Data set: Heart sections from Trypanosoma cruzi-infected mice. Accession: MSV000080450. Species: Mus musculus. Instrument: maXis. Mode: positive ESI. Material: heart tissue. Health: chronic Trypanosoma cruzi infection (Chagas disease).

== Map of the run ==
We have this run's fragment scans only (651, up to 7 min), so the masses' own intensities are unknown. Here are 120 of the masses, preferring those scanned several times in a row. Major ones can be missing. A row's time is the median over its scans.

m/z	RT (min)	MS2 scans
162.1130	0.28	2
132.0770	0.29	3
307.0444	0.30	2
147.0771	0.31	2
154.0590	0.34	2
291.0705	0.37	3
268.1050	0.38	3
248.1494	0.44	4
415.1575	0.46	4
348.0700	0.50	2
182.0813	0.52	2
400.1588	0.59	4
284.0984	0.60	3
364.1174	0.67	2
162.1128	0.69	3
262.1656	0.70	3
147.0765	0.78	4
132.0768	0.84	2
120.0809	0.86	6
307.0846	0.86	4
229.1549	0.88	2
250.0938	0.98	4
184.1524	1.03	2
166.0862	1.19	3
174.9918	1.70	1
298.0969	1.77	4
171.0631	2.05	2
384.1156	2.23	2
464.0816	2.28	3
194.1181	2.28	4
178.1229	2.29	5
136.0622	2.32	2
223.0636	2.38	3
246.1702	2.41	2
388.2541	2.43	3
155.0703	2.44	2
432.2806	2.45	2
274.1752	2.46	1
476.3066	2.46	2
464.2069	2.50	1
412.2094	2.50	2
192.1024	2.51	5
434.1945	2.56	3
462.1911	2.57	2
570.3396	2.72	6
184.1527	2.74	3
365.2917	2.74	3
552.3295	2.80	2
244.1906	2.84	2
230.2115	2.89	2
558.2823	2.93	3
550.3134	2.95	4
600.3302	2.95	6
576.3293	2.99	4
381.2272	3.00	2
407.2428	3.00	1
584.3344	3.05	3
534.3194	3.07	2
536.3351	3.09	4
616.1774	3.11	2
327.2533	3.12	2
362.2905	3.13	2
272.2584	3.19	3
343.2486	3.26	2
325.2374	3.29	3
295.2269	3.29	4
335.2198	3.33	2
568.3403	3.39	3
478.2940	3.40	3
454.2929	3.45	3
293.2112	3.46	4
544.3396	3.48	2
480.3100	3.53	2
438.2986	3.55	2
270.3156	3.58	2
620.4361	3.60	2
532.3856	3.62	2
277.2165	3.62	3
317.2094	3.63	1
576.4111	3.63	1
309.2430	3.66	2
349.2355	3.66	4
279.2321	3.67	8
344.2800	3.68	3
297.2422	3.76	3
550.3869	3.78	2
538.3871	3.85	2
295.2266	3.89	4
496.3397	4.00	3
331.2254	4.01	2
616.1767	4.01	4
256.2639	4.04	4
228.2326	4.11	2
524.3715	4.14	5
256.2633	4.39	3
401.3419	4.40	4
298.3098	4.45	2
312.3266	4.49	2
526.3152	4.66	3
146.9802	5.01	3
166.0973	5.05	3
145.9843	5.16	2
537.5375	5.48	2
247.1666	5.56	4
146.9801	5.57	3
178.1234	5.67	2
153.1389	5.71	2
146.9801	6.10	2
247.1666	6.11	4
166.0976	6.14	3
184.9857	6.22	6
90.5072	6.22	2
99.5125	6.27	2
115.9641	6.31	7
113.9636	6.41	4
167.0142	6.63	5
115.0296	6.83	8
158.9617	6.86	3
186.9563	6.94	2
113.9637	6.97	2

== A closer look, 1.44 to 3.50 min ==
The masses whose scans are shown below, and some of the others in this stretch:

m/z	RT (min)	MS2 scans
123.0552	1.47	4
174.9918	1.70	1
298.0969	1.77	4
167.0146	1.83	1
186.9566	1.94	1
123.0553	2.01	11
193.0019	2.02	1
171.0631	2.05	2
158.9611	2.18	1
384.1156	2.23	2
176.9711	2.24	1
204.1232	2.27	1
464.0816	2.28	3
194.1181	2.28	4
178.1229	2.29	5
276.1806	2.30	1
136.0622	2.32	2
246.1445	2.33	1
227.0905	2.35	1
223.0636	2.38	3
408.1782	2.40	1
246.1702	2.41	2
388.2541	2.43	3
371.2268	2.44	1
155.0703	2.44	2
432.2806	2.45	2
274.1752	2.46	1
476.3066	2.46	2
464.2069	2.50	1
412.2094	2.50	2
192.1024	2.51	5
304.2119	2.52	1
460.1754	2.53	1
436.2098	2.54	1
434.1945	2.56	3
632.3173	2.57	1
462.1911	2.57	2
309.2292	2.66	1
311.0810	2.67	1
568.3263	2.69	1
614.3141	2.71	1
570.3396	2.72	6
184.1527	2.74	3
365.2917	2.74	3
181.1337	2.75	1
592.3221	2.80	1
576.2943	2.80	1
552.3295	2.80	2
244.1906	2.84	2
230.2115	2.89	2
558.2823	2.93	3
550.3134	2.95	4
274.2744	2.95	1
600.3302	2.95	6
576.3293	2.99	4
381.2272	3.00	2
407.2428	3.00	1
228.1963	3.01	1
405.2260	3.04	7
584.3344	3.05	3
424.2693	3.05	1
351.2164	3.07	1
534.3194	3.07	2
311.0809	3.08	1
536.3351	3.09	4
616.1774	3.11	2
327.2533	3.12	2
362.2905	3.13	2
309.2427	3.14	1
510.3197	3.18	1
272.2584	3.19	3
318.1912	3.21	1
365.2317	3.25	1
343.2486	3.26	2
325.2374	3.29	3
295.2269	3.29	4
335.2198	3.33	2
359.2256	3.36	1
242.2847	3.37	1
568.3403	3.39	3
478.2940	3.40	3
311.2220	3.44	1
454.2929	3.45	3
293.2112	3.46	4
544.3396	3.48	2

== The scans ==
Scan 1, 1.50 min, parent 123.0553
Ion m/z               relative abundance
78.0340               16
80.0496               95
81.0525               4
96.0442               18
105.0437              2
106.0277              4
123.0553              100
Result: Best structure, with high confidence: Nicotinamide, NC(=O)c1cccnc1 (C6H6N2O, [M+H]+). Likely class: Pyridines and derivatives.
Peak formulas, by exact mass:
123.0553 = C6H7N2O+ precursor
106.0277 = C6H4NO+ (NH3 lost)
96.0442 = C5H6NO+ (HCN lost)
80.0496 = C5H6N+ (HNCO lost)
78.0340 = C5H4N+ (CH3NO lost)
Possible structures for C6H6N2O [M+H]+ (probability):
Nicotinamide, NC(=O)c1cccnc1 (0.91)
not listed (0.09)

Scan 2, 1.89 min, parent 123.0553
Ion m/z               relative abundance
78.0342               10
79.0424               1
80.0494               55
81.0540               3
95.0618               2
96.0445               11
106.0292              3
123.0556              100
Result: Best structure, with high confidence: Nicotinamide, NC(=O)c1cccnc1 (C6H6N2O, [M+H]+). Likely class: Pyridines and derivatives.
Peak formulas, by exact mass:
123.0556 = C6H7N2O+ precursor
106.0292 = C6H4NO+ (NH3 lost)
96.0445 = C5H6NO+ (HCN lost)
80.0494 = C5H6N+ (HNCO lost)
78.0342 = C5H4N+ (CH3NO lost)
Possible structures for C6H6N2O [M+H]+ (probability):
Nicotinamide, NC(=O)c1cccnc1 (0.91)
not listed (0.09)

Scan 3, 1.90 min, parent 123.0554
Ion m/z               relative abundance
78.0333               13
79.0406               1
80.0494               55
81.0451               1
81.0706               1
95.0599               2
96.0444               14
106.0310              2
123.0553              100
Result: Best structure, with high confidence: Nicotinamide, NC(=O)c1cccnc1 (C6H6N2O, [M+H]+). Likely class: Pyridines and derivatives.
Peak formulas, by exact mass:
123.0553 = C6H7N2O+ precursor
96.0444 = C5H6NO+ (HCN lost)
80.0494 = C5H6N+ (HNCO lost)
78.0333 = C5H4N+ (CH3NO lost)
Possible structures for C6H6N2O [M+H]+ (probability):
Nicotinamide, NC(=O)c1cccnc1 (0.90)
not listed (0.10)

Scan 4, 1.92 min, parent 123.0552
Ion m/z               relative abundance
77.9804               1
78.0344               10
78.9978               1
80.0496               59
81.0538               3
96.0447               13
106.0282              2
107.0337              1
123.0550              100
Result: Best structure, with high confidence: Nicotinamide, NC(=O)c1cccnc1 (C6H6N2O, [M+H]+). Likely class: Pyridines and derivatives.
Peak formulas, by exact mass:
123.0550 = C6H7N2O+ precursor
106.0282 = C6H4NO+ (NH3 lost)
96.0447 = C5H6NO+ (HCN lost)
80.0496 = C5H6N+ (HNCO lost)
78.0344 = C5H4N+ (CH3NO lost)
Possible structures for C6H6N2O [M+H]+ (probability):
Nicotinamide, NC(=O)c1cccnc1 (0.90)
not listed (0.10)

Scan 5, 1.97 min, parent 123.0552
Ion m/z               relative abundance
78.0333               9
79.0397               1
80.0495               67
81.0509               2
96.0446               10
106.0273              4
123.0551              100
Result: Best structure, with high confidence: Nicotinamide, NC(=O)c1cccnc1 (C6H6N2O, [M+H]+). Likely class: Pyridines and derivatives.
Peak formulas, by exact mass:
123.0551 = C6H7N2O+ precursor
96.0446 = C5H6NO+ (HCN lost)
80.0495 = C5H6N+ (HNCO lost)
78.0333 = C5H4N+ (CH3NO lost)
Possible structures for C6H6N2O [M+H]+ (probability):
Nicotinamide, NC(=O)c1cccnc1 (0.91)
not listed (0.09)

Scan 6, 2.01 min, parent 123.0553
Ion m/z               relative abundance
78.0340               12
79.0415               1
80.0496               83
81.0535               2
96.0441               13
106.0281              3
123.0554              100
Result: Best structure, with high confidence: Nicotinamide, NC(=O)c1cccnc1 (C6H6N2O, [M+H]+). Likely class: Pyridines and derivatives.
Peak formulas, by exact mass:
123.0554 = C6H7N2O+ precursor
96.0441 = C5H6NO+ (HCN lost)
80.0496 = C5H6N+ (HNCO lost)
78.0340 = C5H4N+ (CH3NO lost)
Possible structures for C6H6N2O [M+H]+ (probability):
Nicotinamide, NC(=O)c1cccnc1 (0.91)
not listed (0.09)

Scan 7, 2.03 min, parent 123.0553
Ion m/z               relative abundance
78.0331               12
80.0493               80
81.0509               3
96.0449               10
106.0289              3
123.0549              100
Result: Best structure, with high confidence: Nicotinamide, NC(=O)c1cccnc1 (C6H6N2O, [M+H]+). Likely class: Pyridines and derivatives.
Peak formulas, by exact mass:
123.0549 = C6H7N2O+ precursor
96.0449 = C5H6NO+ (HCN lost)
80.0493 = C5H6N+ (HNCO lost)
78.0331 = C5H4N+ (CH3NO lost)
Possible structures for C6H6N2O [M+H]+ (probability):
Nicotinamide, NC(=O)c1cccnc1 (0.91)
not listed (0.09)

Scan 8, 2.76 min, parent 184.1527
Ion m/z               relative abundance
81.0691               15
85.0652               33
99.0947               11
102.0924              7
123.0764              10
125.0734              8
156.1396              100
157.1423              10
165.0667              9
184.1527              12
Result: Reads as inorganic or metal-containing ion. A better scan would help confirm this.

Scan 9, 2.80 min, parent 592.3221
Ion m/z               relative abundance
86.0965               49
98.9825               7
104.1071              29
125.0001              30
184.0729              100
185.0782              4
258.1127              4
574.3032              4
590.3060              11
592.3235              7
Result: [M+H]+ of C28H50NO10P; a weak lead is 2-(prostaglandin H2)-glycero-3-phosphocholine, CCCCCC(O)C=CC1C2CC(OO2)C1CC=CCCCC(=O)OC(CO)COP(=O)([O-])OCC[N+](C)(C)C or something close to it. Likely class: Fatty Acyls.
Peak formulas, by exact mass:
592.3235 = C28H51NO10P+ precursor
184.0729 = C5H15NO4P+
125.0001 = C2H6O4P+
104.1071 = C5H14NO+
86.0965 = C5H12N+
Possible structures for C28H50NO10P [M+H]+ (probability):
2-(prostaglandin H2)-glycero-3-phosphocholine, CCCCCC(O)C=CC1C2CC(OO2)C1CC=CCCCC(=O)OC(CO)COP(=O)([O-])OCC[N+](C)(C)C (0.16)
2-(prostaglandin E2)-glycero-3-phosphocholine, CCCCCC(O)C=CC1C(O)CC(=O)C1CC=CCCCC(=O)OC(CO)COP(=O)([O-])OCC[N+](C)(C)C (0.12)
not listed (0.72)

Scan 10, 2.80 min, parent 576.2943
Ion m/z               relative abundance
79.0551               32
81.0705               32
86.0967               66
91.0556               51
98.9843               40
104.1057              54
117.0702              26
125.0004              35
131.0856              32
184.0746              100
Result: By mass alone: 131.0856 C10H11+, 117.0702 C9H9+, 86.0967 C5H12N+, 81.0705 C6H9+, 79.0551 C6H7+. Formula: undetermined. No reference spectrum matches.

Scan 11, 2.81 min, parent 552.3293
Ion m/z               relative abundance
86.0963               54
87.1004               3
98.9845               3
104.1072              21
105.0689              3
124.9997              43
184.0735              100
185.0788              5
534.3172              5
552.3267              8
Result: Tentatively the lipid PC 18:1;O (C26H50NO9P, [M+H]+).
Peak formulas, by exact mass:
552.3267 = C26H51NO9P+ precursor
534.3172 = C26H49NO8P+ (H2O lost)
184.0735 = C5H15NO4P+
124.9997 = C2H6O4P+
104.1072 = C5H14NO+
86.0963 = C5H12N+

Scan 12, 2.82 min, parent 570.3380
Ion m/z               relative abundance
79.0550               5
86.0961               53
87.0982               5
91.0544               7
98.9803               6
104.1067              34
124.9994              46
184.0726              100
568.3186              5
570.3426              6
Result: By mass alone: 104.1067 C5H14NO+, 91.0544 C7H7+, 86.0961 C5H12N+, 79.0550 C6H7+. Commonly read as 104.1067 (choline), though other structures fit. Formula: undetermined. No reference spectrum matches.

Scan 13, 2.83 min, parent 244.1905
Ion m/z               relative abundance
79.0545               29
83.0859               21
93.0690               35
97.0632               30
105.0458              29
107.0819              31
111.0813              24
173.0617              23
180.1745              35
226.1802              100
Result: C13H26NO3+; most likely C13H25NO3 as [M+H]+. No structure assigned.

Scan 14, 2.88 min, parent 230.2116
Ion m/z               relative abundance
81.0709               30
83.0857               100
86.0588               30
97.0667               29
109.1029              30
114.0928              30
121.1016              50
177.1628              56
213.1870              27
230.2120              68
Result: C13H28NO2+; most likely C13H27NO2 as [M+H]+. No structure assigned.
Peak formulas, by exact mass:
230.2120 = C13H28NO2+ precursor
177.1628 = C13H21+ (2 H2O + NH3 lost)
121.1016 = C9H13+
83.0857 = C6H11+ (C7H17NO2 lost)
81.0709 = C6H9+

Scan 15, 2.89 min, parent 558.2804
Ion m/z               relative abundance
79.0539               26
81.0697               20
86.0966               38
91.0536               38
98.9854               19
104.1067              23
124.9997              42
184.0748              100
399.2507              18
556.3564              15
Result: By mass alone: 104.1067 C5H14NO+, 86.0966 C5H12N+, 81.0697 C6H9+, 79.0539 C6H7+. Commonly read as 104.1067 (choline), though other structures fit. Formula: undetermined. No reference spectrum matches.

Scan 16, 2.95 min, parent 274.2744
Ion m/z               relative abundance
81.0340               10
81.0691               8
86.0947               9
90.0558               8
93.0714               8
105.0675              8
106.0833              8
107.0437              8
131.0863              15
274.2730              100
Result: Ion formula probably C16H36NO2+.

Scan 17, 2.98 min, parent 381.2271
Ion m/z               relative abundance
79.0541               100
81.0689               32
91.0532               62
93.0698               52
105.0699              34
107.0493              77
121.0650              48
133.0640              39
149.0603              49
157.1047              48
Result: C21H33O6+; most likely C21H32O6 as [M+H]+. No structure assigned.
Peak formulas, by exact mass:
149.0603 = C9H9O2+
133.0640 = C9H9O+
121.0650 = C8H9O+
107.0493 = C7H7O+
105.0699 = C8H9+
93.0698 = C7H9+
91.0532 = C7H7+
81.0689 = C6H9+
79.0541 = C6H7+

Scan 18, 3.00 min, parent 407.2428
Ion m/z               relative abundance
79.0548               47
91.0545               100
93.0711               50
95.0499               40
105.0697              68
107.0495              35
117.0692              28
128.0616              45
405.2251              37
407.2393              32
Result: Ion formula probably C23H35O6+.
Peak formulas, by exact mass:
407.2393 = C23H35O6+ precursor
128.0616 = C10H8+•
117.0692 = C9H9+
107.0495 = C7H7O+
105.0697 = C8H9+
95.0499 = C6H7O+
91.0545 = C7H7+
79.0548 = C6H7+
Possible structures for C23H34O6 [M+H]+ (probability):
COCOC1(C(=O)C(O)O)CCC2C3CCC4=CC(=O)CCC4(C)C3CCC21C (0.07)
CC12CCC(=O)C=C1CCC1C2CCC2(C)C(C(=O)COCOC(O)O)CCC12 (0.03)
not listed (0.90)

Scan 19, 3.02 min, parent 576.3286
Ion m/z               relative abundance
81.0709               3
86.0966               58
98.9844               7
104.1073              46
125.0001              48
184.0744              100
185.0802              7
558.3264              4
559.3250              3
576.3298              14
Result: C28H51NO9P+; most likely C28H50NO9P as [M+H]+. No structure assigned. Likely class: Glycerophospholipids.
Peak formulas, by exact mass:
576.3298 = C28H51NO9P+ precursor
184.0744 = C5H15NO4P+
125.0001 = C2H6O4P+
104.1073 = C5H14NO+
98.9844 = H4O4P+
86.0966 = C5H12N+

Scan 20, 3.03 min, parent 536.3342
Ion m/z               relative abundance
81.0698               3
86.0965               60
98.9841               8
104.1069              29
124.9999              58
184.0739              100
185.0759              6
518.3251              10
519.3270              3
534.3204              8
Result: C26H51NO8P+; most likely C26H50NO8P as [M+H]+. No structure assigned. Likely class: Glycerophospholipids.
Peak formulas, by exact mass:
518.3251 = C26H49NO7P+ (H2O lost)
184.0739 = C5H15NO4P+
124.9999 = C2H6O4P+
104.1069 = C5H14NO+
98.9841 = H4O4P+
86.0965 = C5H12N+

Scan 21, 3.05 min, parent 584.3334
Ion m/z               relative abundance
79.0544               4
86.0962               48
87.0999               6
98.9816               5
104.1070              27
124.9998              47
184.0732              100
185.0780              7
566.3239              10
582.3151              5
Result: Tentatively the lipid LPC 22:6;O (C30H50NO8P, [M+H]+).
Peak formulas, by exact mass:
566.3239 = C30H49NO7P+ (H2O lost)
184.0732 = C5H15NO4P+
124.9998 = C2H6O4P+
104.1070 = C5H14NO+
86.0962 = C5H12N+

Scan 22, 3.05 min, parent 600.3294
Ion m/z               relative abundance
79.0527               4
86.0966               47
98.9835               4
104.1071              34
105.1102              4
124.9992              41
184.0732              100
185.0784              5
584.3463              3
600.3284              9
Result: C30H51NO9P+; most likely C30H50NO9P as [M+H]+. No structure assigned.
Peak formulas, by exact mass:
600.3284 = C30H51NO9P+ precursor
184.0732 = C5H15NO4P+
124.9992 = C2H6O4P+
104.1071 = C5H14NO+
98.9835 = H4O4P+
86.0966 = C5H12N+

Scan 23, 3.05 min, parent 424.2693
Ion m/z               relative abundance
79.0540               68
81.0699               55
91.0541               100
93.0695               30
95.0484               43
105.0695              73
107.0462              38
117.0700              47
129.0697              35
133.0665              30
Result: C23H38NO6+; most likely C23H34O6 as [M+NH4]+. No structure assigned.
Peak formulas, by exact mass:
129.0697 = C10H9+
117.0700 = C9H9+
105.0695 = C8H9+
95.0484 = C6H7O+
93.0695 = C7H9+
91.0541 = C7H7+
81.0699 = C6H9+
79.0540 = C6H7+
Possible structures for C23H34O6 [M+NH4]+ (probability):
Pterocidin, CCC=CC=C(OC)C(O)C(C)CC(C=CC=CC1OC(=O)C=CC1OC)OC (0.36)
CCC=CCC=CCC(O)C1CC(O)C(C=CC(O)CC#CCCC(=O)OC)O1 (0.07)
not listed (0.57)

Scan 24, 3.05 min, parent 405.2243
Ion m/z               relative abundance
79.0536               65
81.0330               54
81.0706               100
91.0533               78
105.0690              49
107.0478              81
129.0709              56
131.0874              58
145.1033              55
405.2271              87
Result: Ion formula probably C23H33O6+. A better scan would help confirm this.

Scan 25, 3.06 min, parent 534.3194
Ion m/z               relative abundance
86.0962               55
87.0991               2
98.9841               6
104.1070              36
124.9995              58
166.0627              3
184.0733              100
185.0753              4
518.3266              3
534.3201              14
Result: Probably PC 18:2, C26H48NO8P, as [M+H]+.
Peak formulas, by exact mass:
534.3201 = C26H49NO8P+ precursor
184.0733 = C5H15NO4P+
124.9995 = C2H6O4P+
104.1070 = C5H14NO+
98.9841 = H4O4P+
86.0962 = C5H12N+

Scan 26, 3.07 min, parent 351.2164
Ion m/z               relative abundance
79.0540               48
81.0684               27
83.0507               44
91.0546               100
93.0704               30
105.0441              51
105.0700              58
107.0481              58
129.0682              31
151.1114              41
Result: C20H31O5+; most likely C20H30O5 as [M+H]+. No structure assigned.

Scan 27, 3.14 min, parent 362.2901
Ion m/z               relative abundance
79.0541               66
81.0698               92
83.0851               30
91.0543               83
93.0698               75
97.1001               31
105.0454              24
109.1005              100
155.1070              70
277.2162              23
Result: Probably FA 18:1;O3 methyl ester, C19H36O5, as [M+NH4]+.
Peak formulas, by exact mass:
277.2162 = C18H29O2+
155.1070 = C9H15O2+
109.1005 = C8H13+
97.1001 = C7H13+
93.0698 = C7H9+
91.0543 = C7H7+
83.0851 = C6H11+
81.0698 = C6H9+
79.0541 = C6H7+

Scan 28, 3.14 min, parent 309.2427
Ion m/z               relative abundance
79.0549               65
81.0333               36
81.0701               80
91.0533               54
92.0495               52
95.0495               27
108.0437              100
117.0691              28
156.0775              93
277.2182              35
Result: Appears at about the same time as scan 27, and the two masses fit one molecule, C19H36O5, as [M+NH4]+ there and [M+H-2H2O]+ here. The ion is then C19H33O3+.

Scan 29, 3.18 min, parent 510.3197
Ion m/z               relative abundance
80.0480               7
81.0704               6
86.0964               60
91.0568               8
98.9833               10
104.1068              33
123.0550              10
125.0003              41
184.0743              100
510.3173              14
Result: Tentatively the lipid LPC 16:1;O (C24H48NO8P, [M+H]+).
Peak formulas, by exact mass:
510.3173 = C24H49NO8P+ precursor
184.0743 = C5H15NO4P+
125.0003 = C2H6O4P+
104.1068 = C5H14NO+
98.9833 = H4O4P+
86.0964 = C5H12N+
81.0704 = C6H9+

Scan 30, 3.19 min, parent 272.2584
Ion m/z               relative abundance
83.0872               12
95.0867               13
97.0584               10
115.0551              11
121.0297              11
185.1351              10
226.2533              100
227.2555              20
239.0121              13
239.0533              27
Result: C16H34NO2+; most likely C16H33NO2 as [M+H]+. No structure assigned. Likely class: Carboxylic acids and derivatives.
Peak formulas, by exact mass:
226.2533 = C15H32N+ (CH2O2 lost)
95.0867 = C7H11+

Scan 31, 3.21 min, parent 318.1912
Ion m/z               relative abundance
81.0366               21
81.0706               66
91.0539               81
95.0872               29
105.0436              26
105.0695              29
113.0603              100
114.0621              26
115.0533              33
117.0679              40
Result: Ion formula probably C15H28NO6+. A better scan would help confirm this.

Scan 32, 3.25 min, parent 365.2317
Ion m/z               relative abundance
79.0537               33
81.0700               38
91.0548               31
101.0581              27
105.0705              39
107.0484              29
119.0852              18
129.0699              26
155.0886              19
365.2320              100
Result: C21H33O5+; most likely C21H32O5 as [M+H]+. No structure assigned.
Peak formulas, by exact mass:
365.2320 = C21H33O5+ precursor
129.0699 = C10H9+
119.0852 = C9H11+
107.0484 = C7H7O+
105.0705 = C8H9+
91.0548 = C7H7+
81.0700 = C6H9+
79.0537 = C6H7+

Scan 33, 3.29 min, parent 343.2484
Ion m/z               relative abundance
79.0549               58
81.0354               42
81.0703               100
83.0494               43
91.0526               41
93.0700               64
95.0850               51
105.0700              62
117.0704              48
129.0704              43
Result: Ion formula probably C19H35O5+.
Peak formulas, by exact mass:
129.0704 = C10H9+
117.0704 = C9H9+
105.0700 = C8H9+
95.0850 = C7H11+
93.0700 = C7H9+
83.0494 = C5H7O+
81.0703 = C6H9+
79.0549 = C6H7+

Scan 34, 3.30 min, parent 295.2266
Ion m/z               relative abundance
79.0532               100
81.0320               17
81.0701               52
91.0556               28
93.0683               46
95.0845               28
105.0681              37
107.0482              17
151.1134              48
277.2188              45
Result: The ion is C18H31O3+. A better scan would help confirm this.

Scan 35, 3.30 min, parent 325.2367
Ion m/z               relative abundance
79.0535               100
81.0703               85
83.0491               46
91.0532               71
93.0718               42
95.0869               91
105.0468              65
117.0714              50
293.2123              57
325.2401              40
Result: C19H33O4+; most likely C19H32O4 as [M+H]+. No structure assigned.

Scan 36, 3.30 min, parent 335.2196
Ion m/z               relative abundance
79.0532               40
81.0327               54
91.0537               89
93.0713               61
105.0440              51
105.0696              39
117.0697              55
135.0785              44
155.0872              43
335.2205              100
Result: Ion formula probably C20H31O4+.

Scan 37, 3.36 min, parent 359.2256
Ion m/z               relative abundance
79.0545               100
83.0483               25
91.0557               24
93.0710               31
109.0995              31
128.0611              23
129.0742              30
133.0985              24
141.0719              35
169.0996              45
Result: By mass alone: 93.0710 C7H9+, 79.0545 C6H7+. Formula: undetermined. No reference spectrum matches.

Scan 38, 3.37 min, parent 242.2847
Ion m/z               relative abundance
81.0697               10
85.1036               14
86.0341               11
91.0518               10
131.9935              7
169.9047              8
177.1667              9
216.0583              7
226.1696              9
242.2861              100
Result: Ion formula probably C16H36N+.

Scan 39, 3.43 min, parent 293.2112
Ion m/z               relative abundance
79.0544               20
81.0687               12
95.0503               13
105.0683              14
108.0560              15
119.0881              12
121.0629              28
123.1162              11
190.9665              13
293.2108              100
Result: By mass alone: 95.0503 C6H7O+, 79.0544 C6H7+. Formula: undetermined. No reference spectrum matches.

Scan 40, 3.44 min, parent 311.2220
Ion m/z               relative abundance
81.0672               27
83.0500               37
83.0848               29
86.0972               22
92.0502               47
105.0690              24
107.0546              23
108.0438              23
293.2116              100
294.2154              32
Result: Mass differences fit H2O to 293.2116. By mass alone: 92.0502 C6H6N+, 86.0972 C5H12N+, 83.0848 C6H11+, 83.0500 C5H7O+. Commonly read as 86.0972 (leucine or isoleucine immonium), though other structures fit. Formula: undetermined. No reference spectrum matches.

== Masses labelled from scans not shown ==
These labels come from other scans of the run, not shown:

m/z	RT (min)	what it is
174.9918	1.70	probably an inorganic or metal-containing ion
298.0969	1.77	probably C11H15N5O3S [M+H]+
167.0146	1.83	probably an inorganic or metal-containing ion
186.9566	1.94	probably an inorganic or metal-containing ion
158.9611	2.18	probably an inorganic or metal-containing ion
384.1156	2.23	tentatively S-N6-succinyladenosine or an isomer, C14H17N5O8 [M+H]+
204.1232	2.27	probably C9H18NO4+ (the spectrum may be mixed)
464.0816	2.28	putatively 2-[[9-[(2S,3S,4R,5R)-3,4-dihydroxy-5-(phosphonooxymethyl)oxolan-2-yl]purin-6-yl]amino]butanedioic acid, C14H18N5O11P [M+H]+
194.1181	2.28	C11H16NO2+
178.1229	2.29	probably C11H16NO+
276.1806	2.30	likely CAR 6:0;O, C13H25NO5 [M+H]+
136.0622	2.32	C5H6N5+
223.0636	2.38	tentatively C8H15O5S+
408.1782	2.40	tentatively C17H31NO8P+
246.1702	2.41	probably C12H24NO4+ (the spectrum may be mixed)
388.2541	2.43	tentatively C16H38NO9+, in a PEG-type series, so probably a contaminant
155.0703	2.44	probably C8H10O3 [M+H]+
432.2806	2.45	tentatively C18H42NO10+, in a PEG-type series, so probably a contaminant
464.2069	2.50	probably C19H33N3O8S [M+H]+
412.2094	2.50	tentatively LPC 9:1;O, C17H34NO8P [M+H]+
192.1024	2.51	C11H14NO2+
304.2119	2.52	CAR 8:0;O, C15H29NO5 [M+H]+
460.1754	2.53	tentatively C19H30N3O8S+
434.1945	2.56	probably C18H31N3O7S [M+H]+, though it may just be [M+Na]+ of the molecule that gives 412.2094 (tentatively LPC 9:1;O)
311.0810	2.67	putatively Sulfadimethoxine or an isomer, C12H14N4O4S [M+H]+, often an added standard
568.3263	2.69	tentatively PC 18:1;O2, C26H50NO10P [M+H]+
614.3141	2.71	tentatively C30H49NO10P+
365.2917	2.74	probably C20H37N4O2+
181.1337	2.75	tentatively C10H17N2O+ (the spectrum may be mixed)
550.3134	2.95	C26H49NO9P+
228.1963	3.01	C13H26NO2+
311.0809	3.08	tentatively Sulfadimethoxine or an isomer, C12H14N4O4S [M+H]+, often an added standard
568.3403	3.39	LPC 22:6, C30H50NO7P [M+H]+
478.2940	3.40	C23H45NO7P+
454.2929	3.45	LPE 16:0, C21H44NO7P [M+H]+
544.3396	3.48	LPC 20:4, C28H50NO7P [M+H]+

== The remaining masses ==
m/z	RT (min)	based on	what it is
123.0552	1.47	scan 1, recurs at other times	Nicotinamide, C6H6N2O [M+H]+ (perhaps background, or a peak's tail)
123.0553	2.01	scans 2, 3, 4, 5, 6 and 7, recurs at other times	Nicotinamide, C6H6N2O [M+H]+ (perhaps background, or a peak's tail)
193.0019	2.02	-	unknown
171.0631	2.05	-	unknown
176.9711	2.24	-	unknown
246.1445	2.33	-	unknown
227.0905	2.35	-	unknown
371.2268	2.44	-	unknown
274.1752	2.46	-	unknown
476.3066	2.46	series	likely an ethoxylated polymer, in a series 44.026 Da apart in neutral mass
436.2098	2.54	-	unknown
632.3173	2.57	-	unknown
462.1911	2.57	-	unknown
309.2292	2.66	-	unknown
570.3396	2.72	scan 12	unknown
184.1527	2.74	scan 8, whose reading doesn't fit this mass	unknown
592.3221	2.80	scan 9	tentatively 2-(prostaglandin H2)-glycero-3-phosphocholine or an isomer, C28H50NO10P [M+H]+
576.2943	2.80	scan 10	unknown
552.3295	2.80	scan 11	tentatively PC 18:1;O, C26H50NO9P [M+H]+
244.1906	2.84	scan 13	probably C13H25NO3 [M+H]+
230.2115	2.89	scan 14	probably C13H27NO2 [M+H]+
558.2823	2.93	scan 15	unknown
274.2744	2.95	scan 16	tentatively C16H36NO2+
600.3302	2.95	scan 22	probably C30H50NO9P [M+H]+
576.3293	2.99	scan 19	probably C28H50NO9P [M+H]+
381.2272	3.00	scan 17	probably C21H32O6 [M+H]+
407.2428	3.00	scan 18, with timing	probably [M+H]+ of the molecule that gives 424.2693 (C23H34O6)
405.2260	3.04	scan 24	tentatively C23H33O6+
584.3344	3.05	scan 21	tentatively LPC 22:6;O, C30H50NO8P [M+H]+
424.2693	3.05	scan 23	probably C23H34O6 [M+NH4]+
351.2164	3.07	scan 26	probably C20H30O5 [M+H]+
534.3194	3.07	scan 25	likely PC 18:2, C26H48NO8P [M+H]+
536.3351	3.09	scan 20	probably C26H50NO8P [M+H]+
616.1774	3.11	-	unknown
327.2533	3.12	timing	probably [M+H-H2O]+ of the molecule that gives 362.2905 (likely FA 18:1;O3 methyl ester)
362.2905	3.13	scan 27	likely FA 18:1;O3 methyl ester, C19H36O5 [M+NH4]+
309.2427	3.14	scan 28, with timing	probably [M+H-2H2O]+ of the molecule that gives 362.2905 (likely FA 18:1;O3 methyl ester)
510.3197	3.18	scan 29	tentatively LPC 16:1;O, C24H48NO8P [M+H]+
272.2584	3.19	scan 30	probably C16H33NO2 [M+H]+
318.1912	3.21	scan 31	tentatively C15H28NO6+
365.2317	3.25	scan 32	probably C21H32O5 [M+H]+
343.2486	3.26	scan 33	tentatively C19H35O5+
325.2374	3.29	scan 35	probably C19H32O4 [M+H]+
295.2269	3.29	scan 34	probably C18H31O3+
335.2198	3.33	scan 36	tentatively C20H31O4+
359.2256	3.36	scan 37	unknown
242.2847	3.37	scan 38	tentatively C16H36N+
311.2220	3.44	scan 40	unknown
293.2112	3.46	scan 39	unknown

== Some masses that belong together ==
- At 3.05 min, 2 masses probably come from one molecule, C23H34O6: 424.2693 [M+NH4]+ and 407.2428 [M+H]+.
- At 3.13 min, 3 masses probably come from one molecule, likely FA 18:1;O3 methyl ester (C19H36O5): 362.2905 [M+NH4]+, 327.2533 [M+H-H2O]+ and 309.2427 [M+H-2H2O]+.